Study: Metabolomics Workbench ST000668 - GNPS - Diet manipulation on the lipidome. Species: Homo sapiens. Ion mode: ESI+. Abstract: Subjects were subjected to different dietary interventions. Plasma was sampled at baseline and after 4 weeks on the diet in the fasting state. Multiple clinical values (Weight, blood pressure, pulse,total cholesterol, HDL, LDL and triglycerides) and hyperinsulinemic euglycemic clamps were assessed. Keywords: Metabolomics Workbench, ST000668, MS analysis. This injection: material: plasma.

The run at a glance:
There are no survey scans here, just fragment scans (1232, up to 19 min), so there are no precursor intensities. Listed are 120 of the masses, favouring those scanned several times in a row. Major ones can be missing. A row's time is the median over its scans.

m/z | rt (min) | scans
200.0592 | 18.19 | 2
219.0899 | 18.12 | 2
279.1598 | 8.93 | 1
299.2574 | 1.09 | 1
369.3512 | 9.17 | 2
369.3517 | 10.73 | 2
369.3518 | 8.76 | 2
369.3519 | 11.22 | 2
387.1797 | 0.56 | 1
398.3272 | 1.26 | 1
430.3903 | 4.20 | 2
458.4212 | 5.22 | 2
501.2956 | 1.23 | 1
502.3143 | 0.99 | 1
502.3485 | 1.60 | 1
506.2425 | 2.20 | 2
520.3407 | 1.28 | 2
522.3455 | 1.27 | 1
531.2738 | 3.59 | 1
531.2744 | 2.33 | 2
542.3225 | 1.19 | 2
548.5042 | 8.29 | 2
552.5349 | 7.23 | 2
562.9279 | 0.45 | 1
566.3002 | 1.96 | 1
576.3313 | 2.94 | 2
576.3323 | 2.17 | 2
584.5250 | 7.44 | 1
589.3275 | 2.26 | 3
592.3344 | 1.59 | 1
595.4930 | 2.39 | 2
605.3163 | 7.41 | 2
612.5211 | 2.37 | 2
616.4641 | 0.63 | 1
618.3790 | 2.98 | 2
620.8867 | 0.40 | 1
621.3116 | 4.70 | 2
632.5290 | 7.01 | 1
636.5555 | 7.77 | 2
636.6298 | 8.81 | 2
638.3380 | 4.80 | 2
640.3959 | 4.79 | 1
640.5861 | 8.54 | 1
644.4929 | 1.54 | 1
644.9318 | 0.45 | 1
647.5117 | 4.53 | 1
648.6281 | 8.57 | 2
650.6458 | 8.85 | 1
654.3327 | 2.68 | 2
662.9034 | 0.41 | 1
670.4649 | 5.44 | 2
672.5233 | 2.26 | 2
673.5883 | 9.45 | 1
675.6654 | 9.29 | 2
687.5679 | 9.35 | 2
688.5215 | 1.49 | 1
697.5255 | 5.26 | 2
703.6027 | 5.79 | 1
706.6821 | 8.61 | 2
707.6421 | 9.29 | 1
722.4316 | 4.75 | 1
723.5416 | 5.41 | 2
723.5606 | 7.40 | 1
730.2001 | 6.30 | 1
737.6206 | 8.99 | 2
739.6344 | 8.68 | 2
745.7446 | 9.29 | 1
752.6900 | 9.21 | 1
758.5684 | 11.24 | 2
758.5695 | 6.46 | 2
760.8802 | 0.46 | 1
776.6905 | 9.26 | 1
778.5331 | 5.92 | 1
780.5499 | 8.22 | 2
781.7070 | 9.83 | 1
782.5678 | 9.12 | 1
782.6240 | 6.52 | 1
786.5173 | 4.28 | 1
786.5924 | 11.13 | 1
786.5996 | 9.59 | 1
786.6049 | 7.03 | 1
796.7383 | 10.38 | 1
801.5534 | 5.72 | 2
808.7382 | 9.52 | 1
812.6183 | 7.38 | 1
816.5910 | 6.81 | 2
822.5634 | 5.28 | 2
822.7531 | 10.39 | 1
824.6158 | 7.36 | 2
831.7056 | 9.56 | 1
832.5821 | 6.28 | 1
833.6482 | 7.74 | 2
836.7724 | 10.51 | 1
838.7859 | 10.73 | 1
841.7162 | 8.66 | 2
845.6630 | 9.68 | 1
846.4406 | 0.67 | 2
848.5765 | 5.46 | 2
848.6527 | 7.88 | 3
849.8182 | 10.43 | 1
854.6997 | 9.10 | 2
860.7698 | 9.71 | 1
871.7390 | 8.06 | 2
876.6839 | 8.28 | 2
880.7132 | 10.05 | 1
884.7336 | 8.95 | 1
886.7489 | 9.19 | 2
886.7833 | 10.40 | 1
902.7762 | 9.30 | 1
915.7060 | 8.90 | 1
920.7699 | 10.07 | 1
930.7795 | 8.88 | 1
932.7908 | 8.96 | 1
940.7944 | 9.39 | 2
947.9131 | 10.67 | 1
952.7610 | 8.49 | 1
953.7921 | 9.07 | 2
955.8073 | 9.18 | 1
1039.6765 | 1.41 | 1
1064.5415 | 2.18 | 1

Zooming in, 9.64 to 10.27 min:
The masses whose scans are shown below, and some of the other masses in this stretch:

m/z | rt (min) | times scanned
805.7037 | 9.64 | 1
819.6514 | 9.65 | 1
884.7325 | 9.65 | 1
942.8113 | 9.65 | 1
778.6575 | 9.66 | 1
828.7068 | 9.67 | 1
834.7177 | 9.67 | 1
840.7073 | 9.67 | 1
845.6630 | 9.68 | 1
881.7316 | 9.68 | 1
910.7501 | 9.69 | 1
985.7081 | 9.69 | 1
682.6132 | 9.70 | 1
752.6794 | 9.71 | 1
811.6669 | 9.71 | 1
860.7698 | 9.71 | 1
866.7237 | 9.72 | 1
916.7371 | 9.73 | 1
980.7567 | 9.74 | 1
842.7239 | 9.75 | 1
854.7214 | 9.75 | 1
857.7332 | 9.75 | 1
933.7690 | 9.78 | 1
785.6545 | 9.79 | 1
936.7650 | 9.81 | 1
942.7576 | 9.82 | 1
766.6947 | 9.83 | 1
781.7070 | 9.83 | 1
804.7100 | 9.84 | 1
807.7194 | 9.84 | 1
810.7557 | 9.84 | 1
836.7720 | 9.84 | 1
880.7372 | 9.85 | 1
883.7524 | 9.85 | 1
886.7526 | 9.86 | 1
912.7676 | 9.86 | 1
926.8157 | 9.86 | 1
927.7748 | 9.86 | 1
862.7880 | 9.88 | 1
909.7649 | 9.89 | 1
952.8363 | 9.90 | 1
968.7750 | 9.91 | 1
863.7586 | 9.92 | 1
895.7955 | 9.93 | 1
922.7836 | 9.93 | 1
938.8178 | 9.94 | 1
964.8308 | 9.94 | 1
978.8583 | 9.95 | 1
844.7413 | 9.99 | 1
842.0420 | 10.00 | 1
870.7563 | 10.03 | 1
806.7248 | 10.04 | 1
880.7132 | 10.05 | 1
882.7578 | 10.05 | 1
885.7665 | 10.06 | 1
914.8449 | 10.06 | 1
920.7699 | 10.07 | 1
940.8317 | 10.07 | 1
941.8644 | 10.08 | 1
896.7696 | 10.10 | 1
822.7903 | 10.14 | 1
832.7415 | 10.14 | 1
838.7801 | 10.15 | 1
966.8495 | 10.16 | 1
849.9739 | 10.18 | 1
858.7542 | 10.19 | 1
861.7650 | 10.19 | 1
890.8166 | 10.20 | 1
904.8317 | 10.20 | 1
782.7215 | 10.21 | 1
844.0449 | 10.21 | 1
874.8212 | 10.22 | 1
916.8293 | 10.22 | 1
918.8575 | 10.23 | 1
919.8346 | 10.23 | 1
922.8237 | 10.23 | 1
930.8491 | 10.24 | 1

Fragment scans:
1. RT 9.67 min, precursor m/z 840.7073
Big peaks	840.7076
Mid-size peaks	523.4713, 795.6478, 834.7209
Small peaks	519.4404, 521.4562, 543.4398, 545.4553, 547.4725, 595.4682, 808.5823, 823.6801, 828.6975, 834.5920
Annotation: [M+NH4]+ of TG 50:6, C53H90O6 (rule-based lipid annotation).
Peak assignments:
- 519.4404 = C33H59O4+
- 521.4562 = C33H61O4+
- 523.4713 = C33H63O4+
- 543.4398 = C35H59O4+
- 545.4553 = C35H61O4+
- 547.4725 = C35H63O4+
- 595.4682 = C39H63O4+
- 795.6478 = C51H87O6+
- 823.6801 = C53H91O6+
- 840.7076 = C53H94NO6+ precursor

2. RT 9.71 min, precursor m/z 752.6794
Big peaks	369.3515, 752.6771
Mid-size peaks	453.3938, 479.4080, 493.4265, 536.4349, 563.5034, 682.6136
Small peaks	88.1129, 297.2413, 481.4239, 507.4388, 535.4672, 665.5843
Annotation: Lipid: TG 43:1 (C46H86O6, [M+NH4]+).
Peak assignments:
- 88.1129 = C5H14N+
- 297.2413 = C18H33O3+
- 369.3515 = C27H45+
- 453.3938 = C28H53O4+
- 479.4080 = C30H55O4+
- 481.4239 = C30H57O4+
- 493.4265 = C31H57O4+
- 507.4388 = C32H59O4+
- 535.4672 = C34H63O4+
- 563.5034 = C36H67O4+
- 682.6136 = C45H80NO3+
- 752.6771 = C46H90NO6+ precursor

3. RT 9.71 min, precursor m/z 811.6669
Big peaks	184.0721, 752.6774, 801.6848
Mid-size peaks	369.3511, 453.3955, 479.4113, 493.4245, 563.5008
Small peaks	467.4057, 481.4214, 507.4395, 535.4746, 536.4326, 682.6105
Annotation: SM 42:3;O2, C47H91N2O6P, [M+H]+; sphingomyelin by its class-specific fragments.
Peak assignments:
- 184.0721 = C5H15NO4P+
- 369.3511 = C27H45+
- 682.6105 = C45H80NO3+

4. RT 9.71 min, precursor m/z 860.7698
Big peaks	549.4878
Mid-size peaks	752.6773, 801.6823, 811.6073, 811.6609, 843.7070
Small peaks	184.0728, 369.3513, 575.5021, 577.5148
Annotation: Likely formula C54H98O6 ([M+NH4]+, ion C54H102NO6+). This scan alone may not settle the call. Estimated probability 0.78.
Peak assignments:
- 369.3513 = C27H45+
- 549.4878 = C35H65O4+
- 575.5021 = C37H67O4+
- 577.5148 = C37H69O4+
- 752.6773 = C46H90NO6+

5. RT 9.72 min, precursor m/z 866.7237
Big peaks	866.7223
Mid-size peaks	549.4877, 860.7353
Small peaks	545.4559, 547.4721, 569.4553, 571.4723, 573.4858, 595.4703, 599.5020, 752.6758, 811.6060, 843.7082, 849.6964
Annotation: Lipid: TG 52:7 (C55H92O6, [M+NH4]+).
Peak assignments:
- 545.4559 = C35H61O4+
- 547.4721 = C35H63O4+
- 549.4877 = C35H65O4+
- 569.4553 = C37H61O4+
- 571.4723 = C37H63O4+
- 573.4858 = C37H65O4+
- 595.4703 = C39H63O4+
- 599.5020 = C39H67O4+
- 752.6758 = C46H90NO6+
- 849.6964 = C55H93O6+
- 866.7223 = C55H96NO6+ precursor

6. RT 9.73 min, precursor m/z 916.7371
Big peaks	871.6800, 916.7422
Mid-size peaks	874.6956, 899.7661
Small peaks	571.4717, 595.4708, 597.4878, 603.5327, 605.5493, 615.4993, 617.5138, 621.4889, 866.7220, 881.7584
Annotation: Composition C59H98NO6+; not identified further. Estimated probability 0.94. Likely class: Glycerolipids.
Peak assignments:
- 571.4717 = C37H63O4+
- 595.4708 = C39H63O4+
- 597.4878 = C39H65O4+
- 603.5327 = C39H71O4+
- 605.5493 = C39H73O4+
- 615.4993 = C39H67O5+
- 617.5138 = C39H69O5+
- 621.4889 = C41H65O4+
- 866.7220 = C55H96NO6+
- 871.6800 = C57H91O6+
- 874.6956 = C56H92NO6+
- 916.7422 = C59H98NO6+ precursor

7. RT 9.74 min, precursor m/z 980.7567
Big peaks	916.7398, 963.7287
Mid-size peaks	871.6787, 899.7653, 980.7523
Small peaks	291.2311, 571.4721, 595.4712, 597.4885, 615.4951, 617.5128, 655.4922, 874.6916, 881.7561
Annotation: Mass differences fit NH3 to 963.7287, CH2O2 + H2O to 916.7398. Formula: undetermined. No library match.

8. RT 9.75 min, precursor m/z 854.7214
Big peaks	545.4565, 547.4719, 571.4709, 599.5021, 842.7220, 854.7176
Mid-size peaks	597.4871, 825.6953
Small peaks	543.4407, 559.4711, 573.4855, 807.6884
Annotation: Composition C54H96NO6+; not identified further. Estimated probability 0.99. Likely class: Glycerolipids.
Peak assignments:
- 543.4407 = C35H59O4+
- 545.4565 = C35H61O4+
- 547.4719 = C35H63O4+
- 559.4711 = C36H63O4+
- 571.4709 = C37H63O4+
- 573.4855 = C37H65O4+
- 597.4871 = C39H65O4+
- 599.5021 = C39H67O4+
- 807.6884 = C53H91O5+
- 825.6953 = C53H93O6+
- 854.7176 = C54H96NO6+ precursor

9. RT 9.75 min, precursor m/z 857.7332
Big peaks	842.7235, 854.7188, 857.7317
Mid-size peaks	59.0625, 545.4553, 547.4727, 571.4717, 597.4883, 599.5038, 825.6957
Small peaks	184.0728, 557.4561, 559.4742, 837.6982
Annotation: Composition C53H97N2O6+; not identified further. Another ion of the same compound would help confirm this.

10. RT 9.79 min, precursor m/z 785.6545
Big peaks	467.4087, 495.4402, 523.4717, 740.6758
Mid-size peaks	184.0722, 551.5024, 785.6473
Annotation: Best ion formula, uncertain: C45H90N2O6P+.

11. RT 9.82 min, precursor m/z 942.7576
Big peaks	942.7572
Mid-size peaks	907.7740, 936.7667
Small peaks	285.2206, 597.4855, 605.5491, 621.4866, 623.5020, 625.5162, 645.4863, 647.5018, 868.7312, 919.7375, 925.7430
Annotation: Best ion formula, uncertain: C61H100NO6+. Estimated probability 0.89. Likely class: Glycerolipids.
Peak assignments:
- 285.2206 = C20H29O+
- 597.4855 = C39H65O4+
- 605.5491 = C39H73O4+
- 621.4866 = C41H65O4+
- 623.5020 = C41H67O4+
- 625.5162 = C41H69O4+
- 645.4863 = C43H65O4+
- 647.5018 = C43H67O4+
- 942.7572 = C61H100NO6+ precursor

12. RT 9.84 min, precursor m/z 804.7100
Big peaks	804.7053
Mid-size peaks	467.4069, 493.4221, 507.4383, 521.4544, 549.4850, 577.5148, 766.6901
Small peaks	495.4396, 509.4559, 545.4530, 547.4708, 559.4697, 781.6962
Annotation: Best ion formula, uncertain: C50H94NO6+. Estimated probability 0.89. Likely class: Glycerolipids.
Peak assignments:
- 467.4069 = C29H55O4+
- 493.4221 = C31H57O4+
- 495.4396 = C31H59O4+
- 507.4383 = C32H59O4+
- 509.4559 = C32H61O4+
- 521.4544 = C33H61O4+
- 545.4530 = C35H61O4+
- 547.4708 = C35H63O4+
- 549.4850 = C35H65O4+
- 559.4697 = C36H63O4+
- 577.5148 = C37H69O4+
- 766.6901 = C47H92NO6+
- 804.7053 = C50H94NO6+ precursor

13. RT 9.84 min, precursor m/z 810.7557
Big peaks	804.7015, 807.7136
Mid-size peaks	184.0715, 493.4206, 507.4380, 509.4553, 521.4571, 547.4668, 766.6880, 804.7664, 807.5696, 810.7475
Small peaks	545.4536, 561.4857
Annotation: Best ion formula, uncertain: C50H100NO6+. Much of the strong signal is not assigned to this ion.

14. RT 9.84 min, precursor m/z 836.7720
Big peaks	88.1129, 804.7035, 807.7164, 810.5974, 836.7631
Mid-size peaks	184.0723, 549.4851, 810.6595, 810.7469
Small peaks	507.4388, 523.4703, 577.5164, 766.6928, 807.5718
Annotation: Best ion formula, uncertain: C52H102NO6+.

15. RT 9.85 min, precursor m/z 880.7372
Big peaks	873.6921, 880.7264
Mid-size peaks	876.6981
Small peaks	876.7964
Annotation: Best ion formula, uncertain: C56H98NO6+. This scan alone may not settle the call. Much of the strong signal is not assigned to this ion.

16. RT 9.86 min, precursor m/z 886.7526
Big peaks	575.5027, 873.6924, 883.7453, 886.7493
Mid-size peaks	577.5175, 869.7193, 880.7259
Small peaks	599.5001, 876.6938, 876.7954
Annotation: Composition C55H100NO7+; not identified further. This scan alone may not settle the call.

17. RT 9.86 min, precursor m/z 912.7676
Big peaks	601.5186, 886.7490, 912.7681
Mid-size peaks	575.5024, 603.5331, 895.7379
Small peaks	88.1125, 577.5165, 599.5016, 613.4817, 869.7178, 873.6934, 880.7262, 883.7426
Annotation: Composition C57H102NO7+; not identified further. Estimated probability 0.99. Likely class: Glycerolipids.
Peak assignments:
- 575.5024 = C37H67O4+
- 577.5165 = C37H69O4+
- 599.5016 = C39H67O4+
- 601.5186 = C39H69O4+
- 603.5331 = C39H71O4+
- 613.4817 = C39H65O5+
- 869.7178 = C55H97O7+
- 883.7426 = C56H99O7+
- 886.7490 = C55H100NO7+
- 895.7379 = C57H99O7+
- 912.7681 = C57H102NO7+ precursor

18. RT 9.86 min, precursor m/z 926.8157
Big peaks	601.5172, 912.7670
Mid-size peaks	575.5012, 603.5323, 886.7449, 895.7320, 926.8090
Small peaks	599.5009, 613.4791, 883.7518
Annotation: Likely formula C59H104O6 ([M+NH4]+, ion C59H108NO6+). Estimated probability 1.00. Likely class: Glycerolipids.
Peak assignments:
- 575.5012 = C37H67O4+
- 599.5009 = C39H67O4+
- 601.5172 = C39H69O4+
- 603.5323 = C39H71O4+
- 613.4791 = C39H65O5+
- 926.8090 = C59H108NO6+ precursor

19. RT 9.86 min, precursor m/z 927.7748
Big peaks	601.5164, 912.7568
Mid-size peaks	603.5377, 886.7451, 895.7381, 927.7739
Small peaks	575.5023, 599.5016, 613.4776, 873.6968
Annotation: Best ion formula, uncertain: C57H103N2O7+. Another ion of the same compound would help confirm this. Estimated probability 0.77.
Peak assignments:
- 886.7451 = C55H100NO7+
- 927.7739 = C57H103N2O7+ precursor

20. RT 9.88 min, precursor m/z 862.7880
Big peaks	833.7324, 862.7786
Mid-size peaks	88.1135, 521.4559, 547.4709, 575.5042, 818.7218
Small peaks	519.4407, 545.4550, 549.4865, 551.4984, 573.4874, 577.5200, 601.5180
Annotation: Best ion formula, uncertain: C54H104NO6+. Estimated probability 0.77.
Peak assignments:
- 519.4407 = C33H59O4+
- 521.4559 = C33H61O4+
- 547.4709 = C35H63O4+
- 549.4865 = C35H65O4+
- 551.4984 = C35H67O4+
- 575.5042 = C37H67O4+
- 577.5200 = C37H69O4+
- 818.7218 = C51H96NO6+
- 862.7786 = C54H104NO6+ precursor

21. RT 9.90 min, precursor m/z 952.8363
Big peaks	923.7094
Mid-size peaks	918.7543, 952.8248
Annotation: Best ion formula, uncertain: C61H110NO6+. Much of the strong signal is not assigned to this ion.

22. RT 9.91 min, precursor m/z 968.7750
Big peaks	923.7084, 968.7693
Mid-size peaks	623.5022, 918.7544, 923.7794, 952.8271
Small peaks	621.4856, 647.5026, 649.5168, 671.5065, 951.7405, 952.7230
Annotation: Best ion formula, uncertain: C63H102NO6+. Estimated probability 0.74. Likely class: Glycerolipids.
Peak assignments:
- 621.4856 = C41H65O4+
- 623.5022 = C41H67O4+
- 647.5026 = C43H67O4+
- 649.5168 = C43H69O4+
- 671.5065 = C45H67O4+
- 918.7544 = C59H100NO6+
- 923.7084 = C61H95O6+
- 951.7405 = C63H99O6+
- 968.7693 = C63H102NO6+ precursor

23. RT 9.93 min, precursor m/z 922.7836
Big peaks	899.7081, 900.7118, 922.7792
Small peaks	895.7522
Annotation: Best ion formula, uncertain: C59H104NO6+. Much of the strong signal is not assigned to this ion.

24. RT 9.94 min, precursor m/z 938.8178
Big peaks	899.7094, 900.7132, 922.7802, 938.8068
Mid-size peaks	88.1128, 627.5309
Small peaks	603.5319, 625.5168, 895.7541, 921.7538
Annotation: Best ion formula, uncertain: C60H108NO6+.

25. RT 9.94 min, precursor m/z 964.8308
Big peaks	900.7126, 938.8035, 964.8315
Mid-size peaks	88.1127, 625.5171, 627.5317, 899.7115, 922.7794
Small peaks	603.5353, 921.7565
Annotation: Best ion formula, uncertain: C62H110NO6+. This scan alone may not settle the call. Much of the strong signal is not assigned to this ion.

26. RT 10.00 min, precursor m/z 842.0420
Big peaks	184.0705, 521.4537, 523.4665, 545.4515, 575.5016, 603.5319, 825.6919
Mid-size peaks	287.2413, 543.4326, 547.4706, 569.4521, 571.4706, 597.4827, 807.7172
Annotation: Formula: undetermined. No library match.

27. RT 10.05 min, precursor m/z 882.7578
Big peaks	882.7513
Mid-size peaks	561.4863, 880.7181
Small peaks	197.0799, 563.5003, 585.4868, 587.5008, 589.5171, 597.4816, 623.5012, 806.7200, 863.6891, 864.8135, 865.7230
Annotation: Best ion formula, uncertain: C56H100NO6+. Estimated probability 0.75.
Peak assignments:
- 197.0799 = C10H13O4+
- 561.4863 = C36H65O4+
- 563.5003 = C36H67O4+
- 585.4868 = C38H65O4+
- 587.5008 = C38H67O4+
- 589.5171 = C38H69O4+
- 623.5012 = C41H67O4+
- 806.7200 = C50H96NO6+
- 865.7230 = C56H97O6+
- 882.7513 = C56H100NO6+ precursor

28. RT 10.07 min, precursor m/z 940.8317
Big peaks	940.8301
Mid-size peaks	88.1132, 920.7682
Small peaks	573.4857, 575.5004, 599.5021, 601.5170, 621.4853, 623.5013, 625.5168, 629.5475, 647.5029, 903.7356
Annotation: Best ion formula, uncertain: C60H110NO6+.

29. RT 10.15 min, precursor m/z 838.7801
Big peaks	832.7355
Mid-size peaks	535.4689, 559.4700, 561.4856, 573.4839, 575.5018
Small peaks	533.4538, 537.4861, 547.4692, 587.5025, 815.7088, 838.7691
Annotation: Best ion formula, uncertain: C52H104NO6+. This scan alone may not settle the call. Much of the strong signal is not assigned to this ion.

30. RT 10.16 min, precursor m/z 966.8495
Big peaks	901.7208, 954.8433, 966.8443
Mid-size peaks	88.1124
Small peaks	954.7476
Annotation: Best ion formula, uncertain: C62H112NO6+.

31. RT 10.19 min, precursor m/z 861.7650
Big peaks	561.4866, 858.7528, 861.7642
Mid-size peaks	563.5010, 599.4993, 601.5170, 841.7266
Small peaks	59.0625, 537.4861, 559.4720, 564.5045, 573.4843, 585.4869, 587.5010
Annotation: Best ion formula, uncertain: C53H101N2O6+. Another ion of the same compound would help confirm this.

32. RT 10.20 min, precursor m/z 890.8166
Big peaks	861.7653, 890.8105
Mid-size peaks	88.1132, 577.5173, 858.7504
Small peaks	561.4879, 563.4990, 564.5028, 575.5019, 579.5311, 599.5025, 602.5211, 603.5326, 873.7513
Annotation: Best ion formula, uncertain: C56H108NO6+.

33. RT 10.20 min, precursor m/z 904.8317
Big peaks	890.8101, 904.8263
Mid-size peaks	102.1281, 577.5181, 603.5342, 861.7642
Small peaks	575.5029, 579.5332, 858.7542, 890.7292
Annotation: Composition C57H110NO6+; not identified further. Estimated probability 0.93. Likely class: Glycerolipids. This scan alone may not settle the call.
Peak assignments:
- 575.5029 = C37H67O4+
- 577.5181 = C37H69O4+
- 579.5332 = C37H71O4+
- 603.5342 = C39H71O4+
- 890.8101 = C56H108NO6+
- 904.8263 = C57H110NO6+ precursor

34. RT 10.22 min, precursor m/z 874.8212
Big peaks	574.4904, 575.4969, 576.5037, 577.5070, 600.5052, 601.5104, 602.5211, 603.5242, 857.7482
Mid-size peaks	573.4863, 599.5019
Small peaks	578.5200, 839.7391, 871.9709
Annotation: Best ion formula, uncertain: C56H108NO5+.

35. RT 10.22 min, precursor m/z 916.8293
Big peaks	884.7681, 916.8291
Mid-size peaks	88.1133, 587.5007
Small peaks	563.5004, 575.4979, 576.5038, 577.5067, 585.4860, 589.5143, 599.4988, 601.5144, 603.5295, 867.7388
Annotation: Best ion formula, uncertain: C58H110NO6+. This scan alone may not settle the call.

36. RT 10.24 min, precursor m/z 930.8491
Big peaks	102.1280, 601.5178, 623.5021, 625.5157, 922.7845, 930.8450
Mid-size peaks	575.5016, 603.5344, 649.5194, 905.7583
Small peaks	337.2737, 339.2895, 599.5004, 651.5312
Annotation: Best ion formula, uncertain: C59H112NO6+.

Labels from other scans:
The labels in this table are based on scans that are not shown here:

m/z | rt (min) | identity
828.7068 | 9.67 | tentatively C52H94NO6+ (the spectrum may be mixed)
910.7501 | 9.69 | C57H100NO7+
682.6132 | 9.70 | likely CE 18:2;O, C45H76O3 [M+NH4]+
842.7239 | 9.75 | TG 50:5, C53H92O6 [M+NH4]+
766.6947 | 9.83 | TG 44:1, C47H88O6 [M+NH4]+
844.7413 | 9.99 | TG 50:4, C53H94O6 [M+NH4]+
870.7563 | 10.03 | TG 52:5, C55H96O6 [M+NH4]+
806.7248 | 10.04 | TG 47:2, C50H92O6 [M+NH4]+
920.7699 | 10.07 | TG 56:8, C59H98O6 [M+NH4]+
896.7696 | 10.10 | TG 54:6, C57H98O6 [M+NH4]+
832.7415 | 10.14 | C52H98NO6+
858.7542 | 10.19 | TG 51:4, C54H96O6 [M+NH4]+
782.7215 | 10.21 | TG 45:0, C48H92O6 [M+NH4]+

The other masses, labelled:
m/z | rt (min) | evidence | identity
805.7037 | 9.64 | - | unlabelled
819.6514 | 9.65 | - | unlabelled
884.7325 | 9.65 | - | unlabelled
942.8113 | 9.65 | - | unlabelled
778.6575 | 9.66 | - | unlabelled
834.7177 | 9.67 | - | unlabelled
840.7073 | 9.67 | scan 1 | TG 50:6, C53H90O6 [M+NH4]+
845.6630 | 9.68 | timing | probably [M+Na]+ of the molecule that gives 840.7073 (TG 50:6)
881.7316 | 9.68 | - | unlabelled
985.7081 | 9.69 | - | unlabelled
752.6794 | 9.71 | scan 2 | TG 43:1, C46H86O6 [M+NH4]+
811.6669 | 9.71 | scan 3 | SM 42:3;O2, C47H91N2O6P [M+H]+
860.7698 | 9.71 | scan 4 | probably C54H98O6 [M+NH4]+
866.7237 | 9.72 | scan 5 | TG 52:7, C55H92O6 [M+NH4]+
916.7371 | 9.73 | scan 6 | C59H98NO6+
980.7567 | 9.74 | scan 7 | unlabelled
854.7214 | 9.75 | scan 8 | C54H96NO6+
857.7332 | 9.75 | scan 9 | probably C53H97N2O6+
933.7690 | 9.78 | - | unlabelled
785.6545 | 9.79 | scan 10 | tentatively C45H90N2O6P+
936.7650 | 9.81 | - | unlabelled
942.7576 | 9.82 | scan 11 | tentatively C61H100NO6+
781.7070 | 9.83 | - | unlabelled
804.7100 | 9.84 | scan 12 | tentatively C50H94NO6+
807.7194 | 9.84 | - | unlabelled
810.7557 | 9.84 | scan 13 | tentatively C50H100NO6+ (the spectrum may be mixed)
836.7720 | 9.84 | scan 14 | tentatively C52H102NO6+
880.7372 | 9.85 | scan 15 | tentatively C56H98NO6+ (the spectrum may be mixed)
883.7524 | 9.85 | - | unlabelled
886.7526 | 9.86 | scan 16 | probably C55H100NO7+
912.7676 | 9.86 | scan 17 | C57H102NO7+
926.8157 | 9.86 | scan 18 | probably C59H104O6 [M+NH4]+
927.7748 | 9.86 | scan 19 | tentatively C57H103N2O7+
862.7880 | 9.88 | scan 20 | tentatively C54H104NO6+
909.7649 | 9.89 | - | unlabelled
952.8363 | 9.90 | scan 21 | tentatively C61H110NO6+ (the spectrum may be mixed)
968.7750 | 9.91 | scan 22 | tentatively C63H102NO6+
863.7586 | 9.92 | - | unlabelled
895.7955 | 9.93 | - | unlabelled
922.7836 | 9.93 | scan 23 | tentatively C59H104NO6+ (the spectrum may be mixed)
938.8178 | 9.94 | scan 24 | tentatively C60H108NO6+
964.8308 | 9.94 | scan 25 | tentatively C62H110NO6+ (the spectrum may be mixed)
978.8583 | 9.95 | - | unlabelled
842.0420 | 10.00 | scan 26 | unlabelled
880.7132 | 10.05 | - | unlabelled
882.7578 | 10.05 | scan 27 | tentatively C56H100NO6+
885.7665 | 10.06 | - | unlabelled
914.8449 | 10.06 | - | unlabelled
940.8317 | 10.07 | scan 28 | tentatively C60H110NO6+
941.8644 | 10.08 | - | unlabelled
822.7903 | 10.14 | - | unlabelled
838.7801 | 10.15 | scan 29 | tentatively C52H104NO6+ (the spectrum may be mixed)
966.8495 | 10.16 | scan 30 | tentatively C62H112NO6+
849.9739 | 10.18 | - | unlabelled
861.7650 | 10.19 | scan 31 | tentatively C53H101N2O6+
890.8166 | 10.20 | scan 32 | tentatively C56H108NO6+
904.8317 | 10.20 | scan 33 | probably C57H110NO6+
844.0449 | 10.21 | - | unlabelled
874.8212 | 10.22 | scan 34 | tentatively C56H108NO5+
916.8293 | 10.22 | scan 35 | tentatively C58H110NO6+
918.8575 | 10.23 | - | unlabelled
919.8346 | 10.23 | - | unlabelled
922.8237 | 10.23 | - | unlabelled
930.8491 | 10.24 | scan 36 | tentatively C59H112NO6+

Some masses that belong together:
- At 9.67 min, 2 masses probably come from one molecule, TG 50:6 (C53H90O6): 840.7073 [M+NH4]+ and 845.6630 [M+Na]+.